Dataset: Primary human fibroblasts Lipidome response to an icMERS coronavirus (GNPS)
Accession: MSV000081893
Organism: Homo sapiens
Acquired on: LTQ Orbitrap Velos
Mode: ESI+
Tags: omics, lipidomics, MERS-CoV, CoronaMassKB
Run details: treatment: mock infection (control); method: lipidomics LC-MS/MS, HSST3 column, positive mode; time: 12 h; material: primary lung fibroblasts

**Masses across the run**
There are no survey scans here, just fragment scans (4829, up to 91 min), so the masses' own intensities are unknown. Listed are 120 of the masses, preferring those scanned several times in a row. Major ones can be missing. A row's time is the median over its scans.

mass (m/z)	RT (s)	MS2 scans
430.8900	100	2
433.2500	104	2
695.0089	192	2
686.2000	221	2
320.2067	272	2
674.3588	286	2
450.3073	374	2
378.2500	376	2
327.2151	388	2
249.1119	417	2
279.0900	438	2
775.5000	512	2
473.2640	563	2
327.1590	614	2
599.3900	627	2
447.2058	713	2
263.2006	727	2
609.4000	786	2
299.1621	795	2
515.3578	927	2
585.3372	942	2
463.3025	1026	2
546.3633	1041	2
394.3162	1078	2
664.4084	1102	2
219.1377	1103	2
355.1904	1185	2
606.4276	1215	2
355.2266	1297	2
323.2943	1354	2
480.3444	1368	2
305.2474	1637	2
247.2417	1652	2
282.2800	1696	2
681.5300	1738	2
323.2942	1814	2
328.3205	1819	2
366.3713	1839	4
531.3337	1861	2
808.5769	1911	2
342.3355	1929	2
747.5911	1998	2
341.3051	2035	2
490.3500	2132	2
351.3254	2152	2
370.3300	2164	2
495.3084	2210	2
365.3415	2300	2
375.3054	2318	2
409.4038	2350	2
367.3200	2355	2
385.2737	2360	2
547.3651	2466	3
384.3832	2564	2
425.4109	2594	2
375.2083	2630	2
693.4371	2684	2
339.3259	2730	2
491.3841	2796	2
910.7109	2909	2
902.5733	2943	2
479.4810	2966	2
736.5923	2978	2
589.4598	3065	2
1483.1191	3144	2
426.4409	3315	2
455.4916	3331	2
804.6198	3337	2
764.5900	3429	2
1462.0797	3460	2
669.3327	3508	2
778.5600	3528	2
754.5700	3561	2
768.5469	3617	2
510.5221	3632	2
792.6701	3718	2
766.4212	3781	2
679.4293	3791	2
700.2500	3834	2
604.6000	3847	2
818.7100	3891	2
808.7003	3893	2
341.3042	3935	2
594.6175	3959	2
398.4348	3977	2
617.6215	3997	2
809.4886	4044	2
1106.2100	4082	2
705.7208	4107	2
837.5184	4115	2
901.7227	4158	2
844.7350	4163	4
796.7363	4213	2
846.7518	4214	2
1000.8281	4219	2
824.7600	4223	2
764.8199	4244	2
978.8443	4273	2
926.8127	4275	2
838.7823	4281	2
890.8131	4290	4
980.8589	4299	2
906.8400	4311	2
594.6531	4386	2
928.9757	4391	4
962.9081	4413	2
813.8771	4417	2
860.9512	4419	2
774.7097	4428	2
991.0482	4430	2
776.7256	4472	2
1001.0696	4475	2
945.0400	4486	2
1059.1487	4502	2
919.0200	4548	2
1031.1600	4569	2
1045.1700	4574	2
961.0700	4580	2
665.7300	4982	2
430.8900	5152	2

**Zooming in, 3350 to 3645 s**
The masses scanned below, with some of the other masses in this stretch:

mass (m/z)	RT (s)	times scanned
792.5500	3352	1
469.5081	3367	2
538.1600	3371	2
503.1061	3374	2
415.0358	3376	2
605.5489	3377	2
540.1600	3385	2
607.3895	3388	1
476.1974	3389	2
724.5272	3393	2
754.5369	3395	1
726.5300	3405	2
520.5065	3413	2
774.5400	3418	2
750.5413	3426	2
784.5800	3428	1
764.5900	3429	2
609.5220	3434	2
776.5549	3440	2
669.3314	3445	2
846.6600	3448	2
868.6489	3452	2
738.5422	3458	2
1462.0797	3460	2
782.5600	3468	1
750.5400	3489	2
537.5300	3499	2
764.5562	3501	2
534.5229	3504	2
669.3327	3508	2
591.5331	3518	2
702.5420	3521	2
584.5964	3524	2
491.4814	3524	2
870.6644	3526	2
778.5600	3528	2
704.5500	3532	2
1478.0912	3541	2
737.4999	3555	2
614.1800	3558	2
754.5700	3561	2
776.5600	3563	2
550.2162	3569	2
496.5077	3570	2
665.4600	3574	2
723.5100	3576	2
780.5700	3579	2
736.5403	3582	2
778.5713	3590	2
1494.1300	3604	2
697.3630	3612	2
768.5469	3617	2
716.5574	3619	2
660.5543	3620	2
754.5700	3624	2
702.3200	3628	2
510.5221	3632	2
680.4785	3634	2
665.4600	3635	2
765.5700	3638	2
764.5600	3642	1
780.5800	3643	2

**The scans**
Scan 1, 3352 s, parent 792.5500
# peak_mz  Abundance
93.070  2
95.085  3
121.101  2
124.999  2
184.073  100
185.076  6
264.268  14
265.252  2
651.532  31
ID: Formula only (level 4): ion C45H79NO8P+; adduct uncertain.
Fragment ions:
  m/z 184.073 C5H15NO4P+
  m/z 264.268 C18H34N+
  m/z 651.532 C43H71O4+ loss of C2H8NO4P

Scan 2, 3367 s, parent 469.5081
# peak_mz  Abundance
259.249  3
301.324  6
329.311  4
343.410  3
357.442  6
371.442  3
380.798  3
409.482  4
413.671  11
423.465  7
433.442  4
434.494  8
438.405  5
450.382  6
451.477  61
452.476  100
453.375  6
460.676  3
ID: Tentative composition C30H65N2O+. A better scan would help confirm this.

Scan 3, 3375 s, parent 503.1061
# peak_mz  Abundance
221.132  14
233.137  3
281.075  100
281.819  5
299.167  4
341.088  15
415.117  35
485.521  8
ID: Likely siloxane background ion. A better scan would help confirm this. (p = 0.93)

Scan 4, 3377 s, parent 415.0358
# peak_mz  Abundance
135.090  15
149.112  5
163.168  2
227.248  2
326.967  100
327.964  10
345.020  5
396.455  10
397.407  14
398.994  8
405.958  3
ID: Likely inorganic or metal-containing ion. A better scan would help confirm this. (p = 0.78)

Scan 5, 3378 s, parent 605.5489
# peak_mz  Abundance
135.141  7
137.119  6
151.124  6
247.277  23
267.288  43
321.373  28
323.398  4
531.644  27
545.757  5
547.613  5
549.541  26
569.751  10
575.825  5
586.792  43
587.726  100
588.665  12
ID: Ion formula C39H73O4+; adduct and structure open. A better scan would help confirm this.

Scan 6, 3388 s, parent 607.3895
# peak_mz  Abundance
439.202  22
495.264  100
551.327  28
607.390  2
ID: C38H56O4P+; most likely C38H55O4P as [M+H]+. No structure assigned. (p = 0.88). Likely class: Organic phosphoric acids and derivatives.
Fragment ions:
  m/z 439.202 C26H32O4P+ loss of C12H24
  m/z 495.264 C30H40O4P+ loss of C8H16
  m/z 551.327 C34H48O4P+ loss of C4H8
  m/z 607.390 precursor
Candidates for C38H55O4P [M+H]+, with the chance of each:
  16% CC(C)(C)c1ccc(OP(=O)(Oc2ccc(C(C)(C)C)cc2C(C)(C)C)Oc2ccc(C(C)(C)C)cc2C(C)(C)C)cc1 (in silico)
  4% (2-tert-butylphenyl) bis(2,4-ditert-butylphenyl) phosphate, CC(C)(C)c1ccc(OP(=O)(Oc2ccccc2C(C)(C)C)Oc2ccc(C(C)(C)C)cc2C(C)(C)C)c(C(C)(C)C)c1
  80% other

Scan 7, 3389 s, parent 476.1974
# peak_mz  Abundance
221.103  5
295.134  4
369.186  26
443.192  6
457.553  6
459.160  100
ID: Likely siloxane background ion. A better scan would help confirm this. (p = 0.93)

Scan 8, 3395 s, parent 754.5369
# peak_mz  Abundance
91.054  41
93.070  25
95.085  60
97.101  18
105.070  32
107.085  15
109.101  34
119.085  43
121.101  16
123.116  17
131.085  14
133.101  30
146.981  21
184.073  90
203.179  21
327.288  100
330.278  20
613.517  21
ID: Ion formula C42H77NO8P+; adduct and structure open. (p = 1.00). Likely class: Glycerophospholipids.
Fragment ions:
  m/z 91.054 C7H7+
  m/z 93.070 C7H9+
  m/z 95.085 C7H11+
  m/z 97.101 C7H13+
  m/z 105.070 C8H9+
  m/z 107.085 C8H11+
  m/z 109.101 C8H13+
  m/z 119.085 C9H11+
  m/z 121.101 C9H13+
  m/z 123.116 C9H15+
  m/z 131.085 C10H11+
  m/z 133.101 C10H13+
  m/z 184.073 C5H15NO4P+
  m/z 203.179 C15H23+
  m/z 327.288 C20H39O3+
  m/z 330.278 C22H36NO+
  m/z 613.517 C40H69O4+ loss of C2H8NO4P

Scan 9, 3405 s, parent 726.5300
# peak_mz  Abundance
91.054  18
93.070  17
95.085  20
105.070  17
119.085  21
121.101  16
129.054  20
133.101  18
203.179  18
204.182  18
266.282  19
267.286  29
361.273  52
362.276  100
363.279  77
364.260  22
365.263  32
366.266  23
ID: Low-mass fragments fit 133.101 C10H13+, 121.101 C9H13+, 119.085 C9H11+, 105.070 C8H9+, 95.085 C7H11+, 93.070 C7H9+, 91.054 C7H7+.

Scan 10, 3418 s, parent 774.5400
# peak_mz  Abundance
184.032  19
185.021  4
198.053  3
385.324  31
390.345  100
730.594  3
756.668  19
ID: Ion formula C45H77NO7P+; adduct and structure open. A better scan would help confirm this.

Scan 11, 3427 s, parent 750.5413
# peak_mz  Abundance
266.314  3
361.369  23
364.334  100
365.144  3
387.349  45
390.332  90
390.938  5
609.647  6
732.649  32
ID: Ion formula C43H77NO7P+; adduct and structure open. (p = 0.97) Likely class: Glycerophospholipids. A better scan would help confirm this.

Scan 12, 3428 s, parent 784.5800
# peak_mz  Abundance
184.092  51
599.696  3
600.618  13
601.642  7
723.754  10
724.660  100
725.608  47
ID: Ion formula C44H83NO8P+; adduct and structure open. A better scan would help confirm this. Much of the strong signal is not assigned to this ion.

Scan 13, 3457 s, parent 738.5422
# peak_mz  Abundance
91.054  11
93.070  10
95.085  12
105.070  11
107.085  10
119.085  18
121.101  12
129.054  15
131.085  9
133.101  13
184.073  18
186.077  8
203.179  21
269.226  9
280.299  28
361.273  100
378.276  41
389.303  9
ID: Ion formula C42H77NO7P+; adduct and structure open. (p = 1.00).
Fragment ions:
  m/z 91.054 C7H7+
  m/z 93.070 C7H9+
  m/z 95.085 C7H11+
  m/z 105.070 C8H9+
  m/z 107.085 C8H11+
  m/z 119.085 C9H11+
  m/z 121.101 C9H13+
  m/z 129.054 C6H9O3+
  m/z 131.085 C10H11+
  m/z 133.101 C10H13+
  m/z 184.073 C5H15NO4P+
  m/z 186.077 C8H12NO4+
  m/z 203.179 C15H23+
  m/z 269.226 C20H29+
  m/z 280.299 C19H38N+
  m/z 361.273 C23H37O3+
  m/z 389.303 C25H41O3+

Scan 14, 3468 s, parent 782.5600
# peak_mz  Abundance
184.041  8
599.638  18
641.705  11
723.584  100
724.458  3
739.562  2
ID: Tentative composition C42H82NNaO8P+. A better scan would help confirm this.

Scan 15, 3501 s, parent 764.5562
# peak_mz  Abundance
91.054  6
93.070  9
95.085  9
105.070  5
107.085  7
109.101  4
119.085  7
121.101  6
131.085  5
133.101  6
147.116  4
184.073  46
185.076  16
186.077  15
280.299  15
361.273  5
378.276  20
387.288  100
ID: Ion formula C44H79NO7P+; adduct and structure open. (p = 1.00).
Fragment ions:
  m/z 91.054 C7H7+
  m/z 93.070 C7H9+
  m/z 95.085 C7H11+
  m/z 105.070 C8H9+
  m/z 107.085 C8H11+
  m/z 109.101 C8H13+
  m/z 119.085 C9H11+
  m/z 121.101 C9H13+
  m/z 131.085 C10H11+
  m/z 133.101 C10H13+
  m/z 184.073 C5H15NO4P+
  m/z 280.299 C19H38N+
  m/z 361.273 C23H37O3+
  m/z 387.288 C25H39O3+

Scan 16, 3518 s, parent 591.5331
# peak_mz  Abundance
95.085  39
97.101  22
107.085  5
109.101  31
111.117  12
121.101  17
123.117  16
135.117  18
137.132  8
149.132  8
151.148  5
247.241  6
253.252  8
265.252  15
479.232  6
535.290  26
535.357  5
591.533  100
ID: C38H71O4+; most likely C38H72O5 as [M+H-H2O]+. No structure assigned. (p = 0.94). Likely class: Glycerolipids.
Fragment ions:
  m/z 95.085 C7H11+
  m/z 97.101 C7H13+
  m/z 107.085 C8H11+
  m/z 109.101 C8H13+
  m/z 111.117 C8H15+
  m/z 121.101 C9H13+
  m/z 123.117 C9H15+
  m/z 135.117 C10H15+
  m/z 137.132 C10H17+
  m/z 149.132 C11H17+
  m/z 151.148 C11H19+
  m/z 247.241 C18H31+
  m/z 253.252 C17H33O+
  m/z 265.252 C18H33O+
  m/z 591.533 precursor

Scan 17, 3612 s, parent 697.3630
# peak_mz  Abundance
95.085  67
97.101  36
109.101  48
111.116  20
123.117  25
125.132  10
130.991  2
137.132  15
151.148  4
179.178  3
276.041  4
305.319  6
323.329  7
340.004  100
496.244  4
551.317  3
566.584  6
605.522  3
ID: Low-mass fragments fit 137.132 C10H17+, 125.132 C9H17+, 123.117 C9H15+, 111.116 C8H15+, 109.101 C8H13+, 97.101 C7H13+, 95.085 C7H11+.

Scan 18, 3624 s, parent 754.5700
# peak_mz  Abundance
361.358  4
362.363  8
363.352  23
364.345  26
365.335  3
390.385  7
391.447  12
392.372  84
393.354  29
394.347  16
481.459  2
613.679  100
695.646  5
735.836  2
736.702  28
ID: Ion formula C43H81NO7P+; adduct and structure open. A better scan would help confirm this. Much of the strong signal is not assigned to this ion.

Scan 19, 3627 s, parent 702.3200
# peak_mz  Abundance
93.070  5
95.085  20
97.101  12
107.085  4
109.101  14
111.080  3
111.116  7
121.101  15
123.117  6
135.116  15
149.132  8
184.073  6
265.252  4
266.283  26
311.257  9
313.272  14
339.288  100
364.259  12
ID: Low-mass fragments fit 149.132 C11H17+, 135.116 C10H15+, 123.117 C9H15+, 121.101 C9H13+, 111.116 C8H15+, 109.101 C8H13+, 97.101 C7H13+, 95.085 C7H11+.

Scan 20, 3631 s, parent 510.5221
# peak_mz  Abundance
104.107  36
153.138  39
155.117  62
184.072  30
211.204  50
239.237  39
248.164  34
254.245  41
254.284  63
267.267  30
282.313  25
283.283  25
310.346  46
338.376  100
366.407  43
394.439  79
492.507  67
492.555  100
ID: C33H68NO2+; most likely C33H67NO2 as [M+H]+. No structure assigned. (p = 0.75).
Fragment ions:
  m/z 104.107 C5H14NO+
  m/z 211.204 C14H27O+
  m/z 239.237 C16H31O+
  m/z 254.245 C16H32NO+
  m/z 254.284 C17H36N+
  m/z 267.267 C18H35O+
  m/z 282.313 C19H40N+
  m/z 310.346 C21H44N+
  m/z 338.376 C23H48N+ loss of C10H20O2
  m/z 366.407 C25H52N+ loss of C8H16O2
  m/z 394.439 C27H56N+ loss of C6H12O2

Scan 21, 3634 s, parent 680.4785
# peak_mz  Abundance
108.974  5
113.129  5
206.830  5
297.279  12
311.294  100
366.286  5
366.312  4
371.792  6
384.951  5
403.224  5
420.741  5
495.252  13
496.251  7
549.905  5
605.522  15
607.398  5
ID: Tentative composition C42H67NO4P+. This ion alone may not settle the call.

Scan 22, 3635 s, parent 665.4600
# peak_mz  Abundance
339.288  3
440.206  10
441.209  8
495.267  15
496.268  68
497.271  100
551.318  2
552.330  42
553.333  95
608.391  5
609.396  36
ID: Tentative composition C42H64O4P+. The selected precursor is its M+2 isotope peak.

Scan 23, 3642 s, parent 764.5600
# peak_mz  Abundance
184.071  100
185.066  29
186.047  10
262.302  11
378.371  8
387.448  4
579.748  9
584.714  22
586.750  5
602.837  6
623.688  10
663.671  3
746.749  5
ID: Tentative composition C44H79NO7P+.

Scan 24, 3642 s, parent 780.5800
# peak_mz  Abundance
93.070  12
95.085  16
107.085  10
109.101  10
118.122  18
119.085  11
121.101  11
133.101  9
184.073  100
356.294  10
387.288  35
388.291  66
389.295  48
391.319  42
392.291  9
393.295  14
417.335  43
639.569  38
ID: Low-mass fragments fit 133.101 C10H13+, 121.101 C9H13+, 119.085 C9H11+, 118.122 C6H16NO+, 109.101 C8H13+, 107.085 C8H11+, 95.085 C7H11+, 93.070 C7H9+.

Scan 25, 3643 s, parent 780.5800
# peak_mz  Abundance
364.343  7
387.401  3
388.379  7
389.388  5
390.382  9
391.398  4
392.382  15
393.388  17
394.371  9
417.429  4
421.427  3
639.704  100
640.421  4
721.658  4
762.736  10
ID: Tentative composition C45H81NO7P+. The selected precursor is its M+2 isotope peak.

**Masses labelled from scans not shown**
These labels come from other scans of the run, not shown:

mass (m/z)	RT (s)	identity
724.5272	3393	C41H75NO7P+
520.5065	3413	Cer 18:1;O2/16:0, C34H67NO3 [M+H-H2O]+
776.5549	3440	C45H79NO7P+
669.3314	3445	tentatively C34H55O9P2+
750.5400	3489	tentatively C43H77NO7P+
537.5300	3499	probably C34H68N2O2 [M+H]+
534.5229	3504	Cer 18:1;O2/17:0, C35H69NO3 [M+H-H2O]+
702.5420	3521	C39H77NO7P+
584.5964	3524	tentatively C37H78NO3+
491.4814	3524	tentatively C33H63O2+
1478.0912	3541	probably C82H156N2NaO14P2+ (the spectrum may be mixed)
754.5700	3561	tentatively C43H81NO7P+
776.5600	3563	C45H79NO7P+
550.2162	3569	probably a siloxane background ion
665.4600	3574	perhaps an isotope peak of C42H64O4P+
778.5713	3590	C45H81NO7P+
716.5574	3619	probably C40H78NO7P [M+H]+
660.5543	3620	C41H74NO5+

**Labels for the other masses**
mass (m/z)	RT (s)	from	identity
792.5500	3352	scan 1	C45H79NO8P+
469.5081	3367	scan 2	tentatively C30H65N2O+
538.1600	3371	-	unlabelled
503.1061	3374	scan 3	probably a siloxane background ion
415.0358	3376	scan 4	probably an inorganic or metal-containing ion
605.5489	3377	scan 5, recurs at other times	probably C39H73O4+ (perhaps background, or a peak's tail)
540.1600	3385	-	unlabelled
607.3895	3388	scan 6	probably C38H55O4P [M+H]+
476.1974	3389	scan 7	probably a siloxane background ion
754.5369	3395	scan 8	C42H77NO8P+
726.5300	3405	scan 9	unlabelled
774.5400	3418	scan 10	probably C45H77NO7P+
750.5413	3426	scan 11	probably C43H77NO7P+
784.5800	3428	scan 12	probably C44H83NO8P+ (the spectrum may be mixed)
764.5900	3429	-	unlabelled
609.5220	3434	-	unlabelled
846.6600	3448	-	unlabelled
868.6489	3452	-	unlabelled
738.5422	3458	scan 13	C42H77NO7P+
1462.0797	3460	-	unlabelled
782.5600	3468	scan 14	tentatively C42H82NNaO8P+
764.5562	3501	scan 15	C44H79NO7P+
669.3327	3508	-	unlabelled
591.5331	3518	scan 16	probably C38H72O5 [M+H-H2O]+
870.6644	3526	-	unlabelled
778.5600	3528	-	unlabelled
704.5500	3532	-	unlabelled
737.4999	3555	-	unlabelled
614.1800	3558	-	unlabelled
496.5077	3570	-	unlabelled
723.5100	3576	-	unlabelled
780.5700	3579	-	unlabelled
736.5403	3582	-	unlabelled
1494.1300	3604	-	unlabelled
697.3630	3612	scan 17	unlabelled
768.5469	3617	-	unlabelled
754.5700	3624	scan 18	probably C43H81NO7P+ (the spectrum may be mixed)
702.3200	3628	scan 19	unlabelled
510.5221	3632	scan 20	probably C33H67NO2 [M+H]+
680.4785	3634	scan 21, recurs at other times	tentatively C42H67NO4P+ (perhaps background, or a peak's tail)
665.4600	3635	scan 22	perhaps an isotope peak of C42H64O4P+
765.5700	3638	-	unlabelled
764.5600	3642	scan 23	tentatively C44H79NO7P+
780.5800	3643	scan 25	perhaps an isotope peak of C45H81NO7P+